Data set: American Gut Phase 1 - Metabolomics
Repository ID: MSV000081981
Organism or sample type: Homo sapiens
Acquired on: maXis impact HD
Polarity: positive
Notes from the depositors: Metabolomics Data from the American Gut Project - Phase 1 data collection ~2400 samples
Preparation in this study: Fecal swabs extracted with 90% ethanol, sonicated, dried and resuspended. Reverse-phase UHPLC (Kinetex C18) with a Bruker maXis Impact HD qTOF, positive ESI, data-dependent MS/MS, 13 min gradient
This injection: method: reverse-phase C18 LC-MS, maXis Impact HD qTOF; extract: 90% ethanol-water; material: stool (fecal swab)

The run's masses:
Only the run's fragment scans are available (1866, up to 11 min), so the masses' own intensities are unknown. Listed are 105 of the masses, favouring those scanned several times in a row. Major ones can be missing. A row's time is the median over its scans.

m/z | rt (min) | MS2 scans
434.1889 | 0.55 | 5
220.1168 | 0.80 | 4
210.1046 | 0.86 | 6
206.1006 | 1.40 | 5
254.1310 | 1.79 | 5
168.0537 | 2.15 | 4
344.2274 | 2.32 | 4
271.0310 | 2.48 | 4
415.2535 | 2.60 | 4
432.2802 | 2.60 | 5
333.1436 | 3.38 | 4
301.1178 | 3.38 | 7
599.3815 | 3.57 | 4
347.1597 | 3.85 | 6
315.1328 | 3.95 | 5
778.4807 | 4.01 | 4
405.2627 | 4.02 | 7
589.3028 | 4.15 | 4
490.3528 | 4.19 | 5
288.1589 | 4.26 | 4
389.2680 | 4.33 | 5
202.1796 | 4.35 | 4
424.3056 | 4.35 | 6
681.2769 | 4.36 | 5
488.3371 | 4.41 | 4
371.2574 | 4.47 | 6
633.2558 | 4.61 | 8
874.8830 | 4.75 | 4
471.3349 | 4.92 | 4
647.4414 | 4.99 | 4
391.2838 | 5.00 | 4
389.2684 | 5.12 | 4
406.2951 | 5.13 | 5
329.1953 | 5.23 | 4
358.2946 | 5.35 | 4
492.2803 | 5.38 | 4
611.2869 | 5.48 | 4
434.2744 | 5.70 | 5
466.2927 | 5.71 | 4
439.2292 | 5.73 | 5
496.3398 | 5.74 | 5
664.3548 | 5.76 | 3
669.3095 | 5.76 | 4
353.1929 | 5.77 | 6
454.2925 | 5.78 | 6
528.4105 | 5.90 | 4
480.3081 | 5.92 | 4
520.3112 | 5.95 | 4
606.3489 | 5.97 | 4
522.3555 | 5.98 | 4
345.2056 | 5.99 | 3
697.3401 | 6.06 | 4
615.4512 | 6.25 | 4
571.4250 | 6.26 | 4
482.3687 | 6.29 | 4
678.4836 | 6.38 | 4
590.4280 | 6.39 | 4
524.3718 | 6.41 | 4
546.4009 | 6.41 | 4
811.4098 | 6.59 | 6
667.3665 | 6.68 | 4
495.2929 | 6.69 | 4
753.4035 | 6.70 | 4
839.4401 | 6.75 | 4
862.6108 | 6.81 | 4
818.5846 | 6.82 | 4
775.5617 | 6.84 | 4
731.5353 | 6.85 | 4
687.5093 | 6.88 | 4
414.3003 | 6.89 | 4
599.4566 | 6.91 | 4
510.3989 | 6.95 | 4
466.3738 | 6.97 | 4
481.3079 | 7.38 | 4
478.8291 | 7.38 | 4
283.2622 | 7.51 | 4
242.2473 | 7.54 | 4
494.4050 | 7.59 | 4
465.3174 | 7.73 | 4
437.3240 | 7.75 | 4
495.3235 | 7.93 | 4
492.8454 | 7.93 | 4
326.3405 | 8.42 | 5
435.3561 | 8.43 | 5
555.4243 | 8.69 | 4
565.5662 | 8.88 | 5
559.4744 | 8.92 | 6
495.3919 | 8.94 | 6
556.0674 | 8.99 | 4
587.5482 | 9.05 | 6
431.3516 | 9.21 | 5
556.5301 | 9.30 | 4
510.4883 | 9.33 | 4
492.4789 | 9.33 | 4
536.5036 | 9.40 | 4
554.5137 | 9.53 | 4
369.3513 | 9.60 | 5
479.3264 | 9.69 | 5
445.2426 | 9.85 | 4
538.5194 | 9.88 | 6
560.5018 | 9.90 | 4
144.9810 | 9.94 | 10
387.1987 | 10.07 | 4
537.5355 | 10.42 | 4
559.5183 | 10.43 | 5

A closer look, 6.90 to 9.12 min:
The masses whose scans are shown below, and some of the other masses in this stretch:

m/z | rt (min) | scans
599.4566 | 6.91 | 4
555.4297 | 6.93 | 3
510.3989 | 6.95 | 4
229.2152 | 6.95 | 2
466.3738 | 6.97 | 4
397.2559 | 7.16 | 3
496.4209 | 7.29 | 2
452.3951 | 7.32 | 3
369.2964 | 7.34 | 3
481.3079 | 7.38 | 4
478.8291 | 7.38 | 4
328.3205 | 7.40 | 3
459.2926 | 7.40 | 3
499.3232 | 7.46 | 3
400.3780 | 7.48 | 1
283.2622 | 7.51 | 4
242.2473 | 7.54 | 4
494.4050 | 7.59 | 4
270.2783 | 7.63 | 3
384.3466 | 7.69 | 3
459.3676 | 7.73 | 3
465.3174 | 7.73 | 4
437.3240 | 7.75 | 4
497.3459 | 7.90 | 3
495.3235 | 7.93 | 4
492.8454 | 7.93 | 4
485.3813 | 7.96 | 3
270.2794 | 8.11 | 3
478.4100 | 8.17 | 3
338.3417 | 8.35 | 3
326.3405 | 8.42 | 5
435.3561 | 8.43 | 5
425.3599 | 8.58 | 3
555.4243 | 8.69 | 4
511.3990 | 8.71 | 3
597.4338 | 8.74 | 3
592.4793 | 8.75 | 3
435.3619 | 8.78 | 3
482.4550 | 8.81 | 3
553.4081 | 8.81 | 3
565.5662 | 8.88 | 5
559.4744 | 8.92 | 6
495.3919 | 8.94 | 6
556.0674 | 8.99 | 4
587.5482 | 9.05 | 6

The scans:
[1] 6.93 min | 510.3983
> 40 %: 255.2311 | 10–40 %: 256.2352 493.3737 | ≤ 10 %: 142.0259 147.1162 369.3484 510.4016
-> [M+NH4]+ of C26H52O8; a weak lead is CCCCCCCCCCCCCC(=O)OCCOCCOCCOCCOCCOCCO or something close to it. Likely class: Fatty Acyls.
Assigned peaks: 255.2311 = C16H31O2+ | 493.3737 = C26H53O8+ | 510.4016 = C26H56NO8+ precursor

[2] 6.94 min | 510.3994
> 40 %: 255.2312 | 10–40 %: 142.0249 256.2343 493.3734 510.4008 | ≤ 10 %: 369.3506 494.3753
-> [M+NH4]+ of C26H52O8; a weak lead is CCCCCCCCCCCCCC(=O)OCCOCCOCCOCCOCCOCCO or something close to it.
Assigned peaks: 142.0249 = C6H6O4+• | 255.2312 = C16H31O2+ | 493.3734 = C26H53O8+ | 510.4008 = C26H56NO8+ precursor

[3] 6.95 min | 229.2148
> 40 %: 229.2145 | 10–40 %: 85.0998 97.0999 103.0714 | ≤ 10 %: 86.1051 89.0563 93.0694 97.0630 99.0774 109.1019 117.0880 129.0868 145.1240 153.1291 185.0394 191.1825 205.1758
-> Best ion formula, uncertain: C14H29O2+. This scan alone may not settle the call.

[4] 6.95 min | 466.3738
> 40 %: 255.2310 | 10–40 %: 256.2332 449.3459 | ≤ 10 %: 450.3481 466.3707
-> [M+NH4]+ of C24H48O7; a weak lead is CCCCCCCCCCCCCC(=O)OCCOCCOCCOCCOCCO or something close to it.
Assigned peaks: 255.2310 = C16H31O2+ | 449.3459 = C24H49O7+ | 466.3707 = C24H52NO7+ precursor

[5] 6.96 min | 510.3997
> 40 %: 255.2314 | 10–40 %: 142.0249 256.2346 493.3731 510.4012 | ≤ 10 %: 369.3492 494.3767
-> [M+NH4]+ of C26H52O8; a weak lead is CCCCCCCCCCCCCC(=O)OCCOCCOCCOCCOCCOCCO or something close to it.
Assigned peaks: 142.0249 = C6H6O4+• | 255.2314 = C16H31O2+ | 493.3731 = C26H53O8+ | 510.4012 = C26H56NO8+ precursor

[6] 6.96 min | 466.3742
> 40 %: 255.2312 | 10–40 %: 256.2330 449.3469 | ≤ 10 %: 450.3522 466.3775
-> [M+NH4]+ of C24H48O7; a weak lead is CCCCCCCCCCCCCC(=O)OCCOCCOCCOCCOCCO or something close to it.
Assigned peaks: 255.2312 = C16H31O2+ | 449.3469 = C24H49O7+ | 466.3775 = C24H52NO7+ precursor

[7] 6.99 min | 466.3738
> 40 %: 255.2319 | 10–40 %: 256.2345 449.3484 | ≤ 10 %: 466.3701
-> [M+NH4]+ of C24H48O7; a weak lead is CCCCCCCCCCCCCC(=O)OCCOCCOCCOCCOCCO or something close to it.
Assigned peaks: 255.2319 = C16H31O2+ | 449.3484 = C24H49O7+ | 466.3701 = C24H52NO7+ precursor

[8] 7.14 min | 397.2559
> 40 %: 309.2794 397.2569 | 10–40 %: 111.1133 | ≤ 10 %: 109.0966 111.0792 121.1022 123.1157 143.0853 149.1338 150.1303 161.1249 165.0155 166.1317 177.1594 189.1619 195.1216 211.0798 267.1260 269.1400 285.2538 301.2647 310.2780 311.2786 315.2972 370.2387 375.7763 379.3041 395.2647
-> Best ion formula, uncertain: C20H38NaO6+. This ion alone may not settle the call.

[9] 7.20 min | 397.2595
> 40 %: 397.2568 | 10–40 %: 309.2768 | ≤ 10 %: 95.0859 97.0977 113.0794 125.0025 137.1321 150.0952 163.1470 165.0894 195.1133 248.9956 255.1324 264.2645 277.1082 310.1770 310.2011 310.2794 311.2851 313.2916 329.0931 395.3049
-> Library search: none. No confident formula. Fragments with one fitting formula: 163.1470 C12H19+, 137.1321 C10H17+, 95.0859 C7H11+.

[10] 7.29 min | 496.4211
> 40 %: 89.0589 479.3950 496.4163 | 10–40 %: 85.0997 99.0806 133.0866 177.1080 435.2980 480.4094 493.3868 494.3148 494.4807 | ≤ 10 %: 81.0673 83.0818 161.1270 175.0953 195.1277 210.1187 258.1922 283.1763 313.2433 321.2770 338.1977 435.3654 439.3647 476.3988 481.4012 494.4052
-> Ion C26H58NO7+, likely [M+NH4]+ of C26H54O7; structure open.
Ranked candidates for C26H54O7 [M+NH4]+: 3,6,9,12,15,18-Hexaoxadotriacontan-1-ol, CCCCCCCCCCCCCCOCCOCCOCCOCCOCCOCCO: 38% | not listed: 62%
Assigned peaks: 99.0806 = C6H11O+ | 175.0953 = C8H15O4+ | 283.1763 = C12H27O7+ | 435.3654 = C24H51O6+ | 479.3950 = C26H55O7+ | 496.4163 = C26H58NO7+ precursor

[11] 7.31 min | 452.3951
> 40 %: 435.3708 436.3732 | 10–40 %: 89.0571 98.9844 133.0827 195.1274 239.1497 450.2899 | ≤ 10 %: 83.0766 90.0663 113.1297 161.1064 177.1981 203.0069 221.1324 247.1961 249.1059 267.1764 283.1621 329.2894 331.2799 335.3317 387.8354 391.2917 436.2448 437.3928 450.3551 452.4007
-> Ion formula C24H54NO6+; adduct and structure open. This scan alone may not settle the call.

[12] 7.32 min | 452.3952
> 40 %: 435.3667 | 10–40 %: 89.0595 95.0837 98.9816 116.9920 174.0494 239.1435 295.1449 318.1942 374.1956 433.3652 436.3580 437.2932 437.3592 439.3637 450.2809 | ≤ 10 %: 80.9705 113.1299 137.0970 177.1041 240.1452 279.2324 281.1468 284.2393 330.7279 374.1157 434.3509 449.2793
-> Ion formula C24H54NO6+; adduct and structure open. This scan alone may not settle the call. Some main peaks are unassigned, so the spectrum may be mixed.

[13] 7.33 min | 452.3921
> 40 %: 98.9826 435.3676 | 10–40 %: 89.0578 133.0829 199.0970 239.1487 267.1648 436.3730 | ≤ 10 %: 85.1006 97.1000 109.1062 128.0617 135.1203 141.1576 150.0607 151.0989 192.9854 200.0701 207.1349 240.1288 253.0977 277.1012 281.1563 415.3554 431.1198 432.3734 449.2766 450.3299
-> Best ion formula, uncertain: C24H54NO6+. This scan alone may not settle the call.

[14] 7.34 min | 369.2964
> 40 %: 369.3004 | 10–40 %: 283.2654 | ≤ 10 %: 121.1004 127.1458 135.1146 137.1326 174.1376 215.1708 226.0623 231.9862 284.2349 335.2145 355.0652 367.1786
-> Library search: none. No confident formula. Fragments with one fitting formula: 137.1326 C10H17+, 121.1004 C9H13+.

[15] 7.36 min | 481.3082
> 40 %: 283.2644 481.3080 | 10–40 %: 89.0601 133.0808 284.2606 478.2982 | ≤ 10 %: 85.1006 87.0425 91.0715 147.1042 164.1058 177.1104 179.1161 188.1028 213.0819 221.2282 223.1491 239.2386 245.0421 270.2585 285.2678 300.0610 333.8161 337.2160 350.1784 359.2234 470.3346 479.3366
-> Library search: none. No confident formula. Fragments with one fitting formula: 89.0601 C4H9O2+, 85.1006 C6H13+. Commonly read as 89.0601 (polyethylene glycol unit), though other structures fit.

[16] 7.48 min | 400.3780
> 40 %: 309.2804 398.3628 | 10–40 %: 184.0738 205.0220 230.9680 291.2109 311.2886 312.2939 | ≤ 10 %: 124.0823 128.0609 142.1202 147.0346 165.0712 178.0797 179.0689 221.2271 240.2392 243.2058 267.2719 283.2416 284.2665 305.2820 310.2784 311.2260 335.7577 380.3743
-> Best ion formula, uncertain: C24H50NO3+.

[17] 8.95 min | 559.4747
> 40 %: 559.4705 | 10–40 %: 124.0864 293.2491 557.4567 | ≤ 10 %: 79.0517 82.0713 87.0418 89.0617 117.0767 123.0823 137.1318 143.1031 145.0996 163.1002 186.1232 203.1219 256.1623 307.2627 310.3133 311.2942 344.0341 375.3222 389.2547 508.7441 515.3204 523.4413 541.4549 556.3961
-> Best ion formula, uncertain: C36H63O4+. This scan alone may not settle the call.

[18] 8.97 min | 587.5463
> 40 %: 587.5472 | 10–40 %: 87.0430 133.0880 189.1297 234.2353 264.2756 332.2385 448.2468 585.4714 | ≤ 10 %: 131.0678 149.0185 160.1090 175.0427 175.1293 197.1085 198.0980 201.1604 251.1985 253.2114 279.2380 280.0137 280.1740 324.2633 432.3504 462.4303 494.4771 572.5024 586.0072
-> Best ion formula, uncertain: C36H72N2NaO2+. This ion alone may not settle the call.

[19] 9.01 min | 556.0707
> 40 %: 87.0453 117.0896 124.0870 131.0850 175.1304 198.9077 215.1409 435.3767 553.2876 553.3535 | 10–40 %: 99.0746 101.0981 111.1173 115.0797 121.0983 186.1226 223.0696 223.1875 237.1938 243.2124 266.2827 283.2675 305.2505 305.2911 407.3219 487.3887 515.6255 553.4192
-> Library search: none. No confident formula. Fragments with one fitting formula: 131.0850 C10H11+, 111.1173 C8H15+.

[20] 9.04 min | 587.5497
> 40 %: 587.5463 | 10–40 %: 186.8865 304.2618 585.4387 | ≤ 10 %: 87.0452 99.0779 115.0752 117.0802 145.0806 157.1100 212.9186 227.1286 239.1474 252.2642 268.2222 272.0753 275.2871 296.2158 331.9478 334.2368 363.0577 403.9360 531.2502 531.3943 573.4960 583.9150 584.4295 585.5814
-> Best ion formula, uncertain: C36H72N2NaO2+. This ion alone may not settle the call.

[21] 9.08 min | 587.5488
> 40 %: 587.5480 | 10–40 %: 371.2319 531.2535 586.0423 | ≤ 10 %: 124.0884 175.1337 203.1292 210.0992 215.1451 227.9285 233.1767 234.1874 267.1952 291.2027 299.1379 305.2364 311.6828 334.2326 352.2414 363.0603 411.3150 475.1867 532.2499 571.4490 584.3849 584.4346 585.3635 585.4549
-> Ion formula C36H72N2NaO2+; adduct and structure open. This ion alone may not settle the call.

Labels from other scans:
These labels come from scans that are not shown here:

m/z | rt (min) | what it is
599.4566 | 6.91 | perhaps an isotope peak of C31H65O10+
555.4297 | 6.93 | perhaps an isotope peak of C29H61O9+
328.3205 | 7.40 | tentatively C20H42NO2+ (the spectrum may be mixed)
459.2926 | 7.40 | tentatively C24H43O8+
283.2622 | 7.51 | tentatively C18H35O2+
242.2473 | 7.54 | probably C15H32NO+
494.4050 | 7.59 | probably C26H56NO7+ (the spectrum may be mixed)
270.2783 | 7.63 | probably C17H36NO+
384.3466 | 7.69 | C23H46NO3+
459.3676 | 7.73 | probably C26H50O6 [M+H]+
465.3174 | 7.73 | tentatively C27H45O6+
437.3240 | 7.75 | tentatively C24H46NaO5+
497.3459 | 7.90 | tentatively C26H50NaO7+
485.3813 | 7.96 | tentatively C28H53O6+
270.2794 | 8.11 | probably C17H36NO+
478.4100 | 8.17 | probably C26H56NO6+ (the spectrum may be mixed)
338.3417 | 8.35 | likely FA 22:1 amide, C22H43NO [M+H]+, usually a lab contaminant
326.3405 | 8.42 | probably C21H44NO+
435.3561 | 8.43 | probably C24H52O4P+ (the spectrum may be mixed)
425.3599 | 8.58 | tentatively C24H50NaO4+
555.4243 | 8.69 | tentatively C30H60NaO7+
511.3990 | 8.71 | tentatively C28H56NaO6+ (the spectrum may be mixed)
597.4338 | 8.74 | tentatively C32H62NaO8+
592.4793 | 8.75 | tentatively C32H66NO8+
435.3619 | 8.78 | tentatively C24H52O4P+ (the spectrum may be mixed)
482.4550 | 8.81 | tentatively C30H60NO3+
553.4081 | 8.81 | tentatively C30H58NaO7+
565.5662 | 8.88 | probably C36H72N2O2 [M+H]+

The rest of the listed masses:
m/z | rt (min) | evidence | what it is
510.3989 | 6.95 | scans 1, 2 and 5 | tentatively CCCCCCCCCCCCCC(=O)OCCOCCOCCOCCOCCOCCO or an isomer, C26H52O8 [M+NH4]+, usually a lab contaminant
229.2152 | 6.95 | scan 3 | tentatively C14H29O2+
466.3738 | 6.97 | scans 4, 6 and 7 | tentatively CCCCCCCCCCCCCC(=O)OCCOCCOCCOCCOCCO or an isomer, C24H48O7 [M+NH4]+, usually a lab contaminant
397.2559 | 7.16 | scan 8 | tentatively C20H38NaO6+
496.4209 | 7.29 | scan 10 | probably C26H54O7 [M+NH4]+
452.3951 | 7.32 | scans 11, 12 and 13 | probably C24H54NO6+
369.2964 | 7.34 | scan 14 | unlabelled
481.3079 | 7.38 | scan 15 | unlabelled
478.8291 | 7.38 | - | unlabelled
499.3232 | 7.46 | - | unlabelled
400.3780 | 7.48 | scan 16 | tentatively C24H50NO3+
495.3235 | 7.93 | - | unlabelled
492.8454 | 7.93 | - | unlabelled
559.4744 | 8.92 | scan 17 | tentatively C36H63O4+
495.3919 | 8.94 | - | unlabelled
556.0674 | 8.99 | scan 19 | unlabelled
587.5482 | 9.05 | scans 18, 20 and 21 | tentatively C36H72N2NaO2+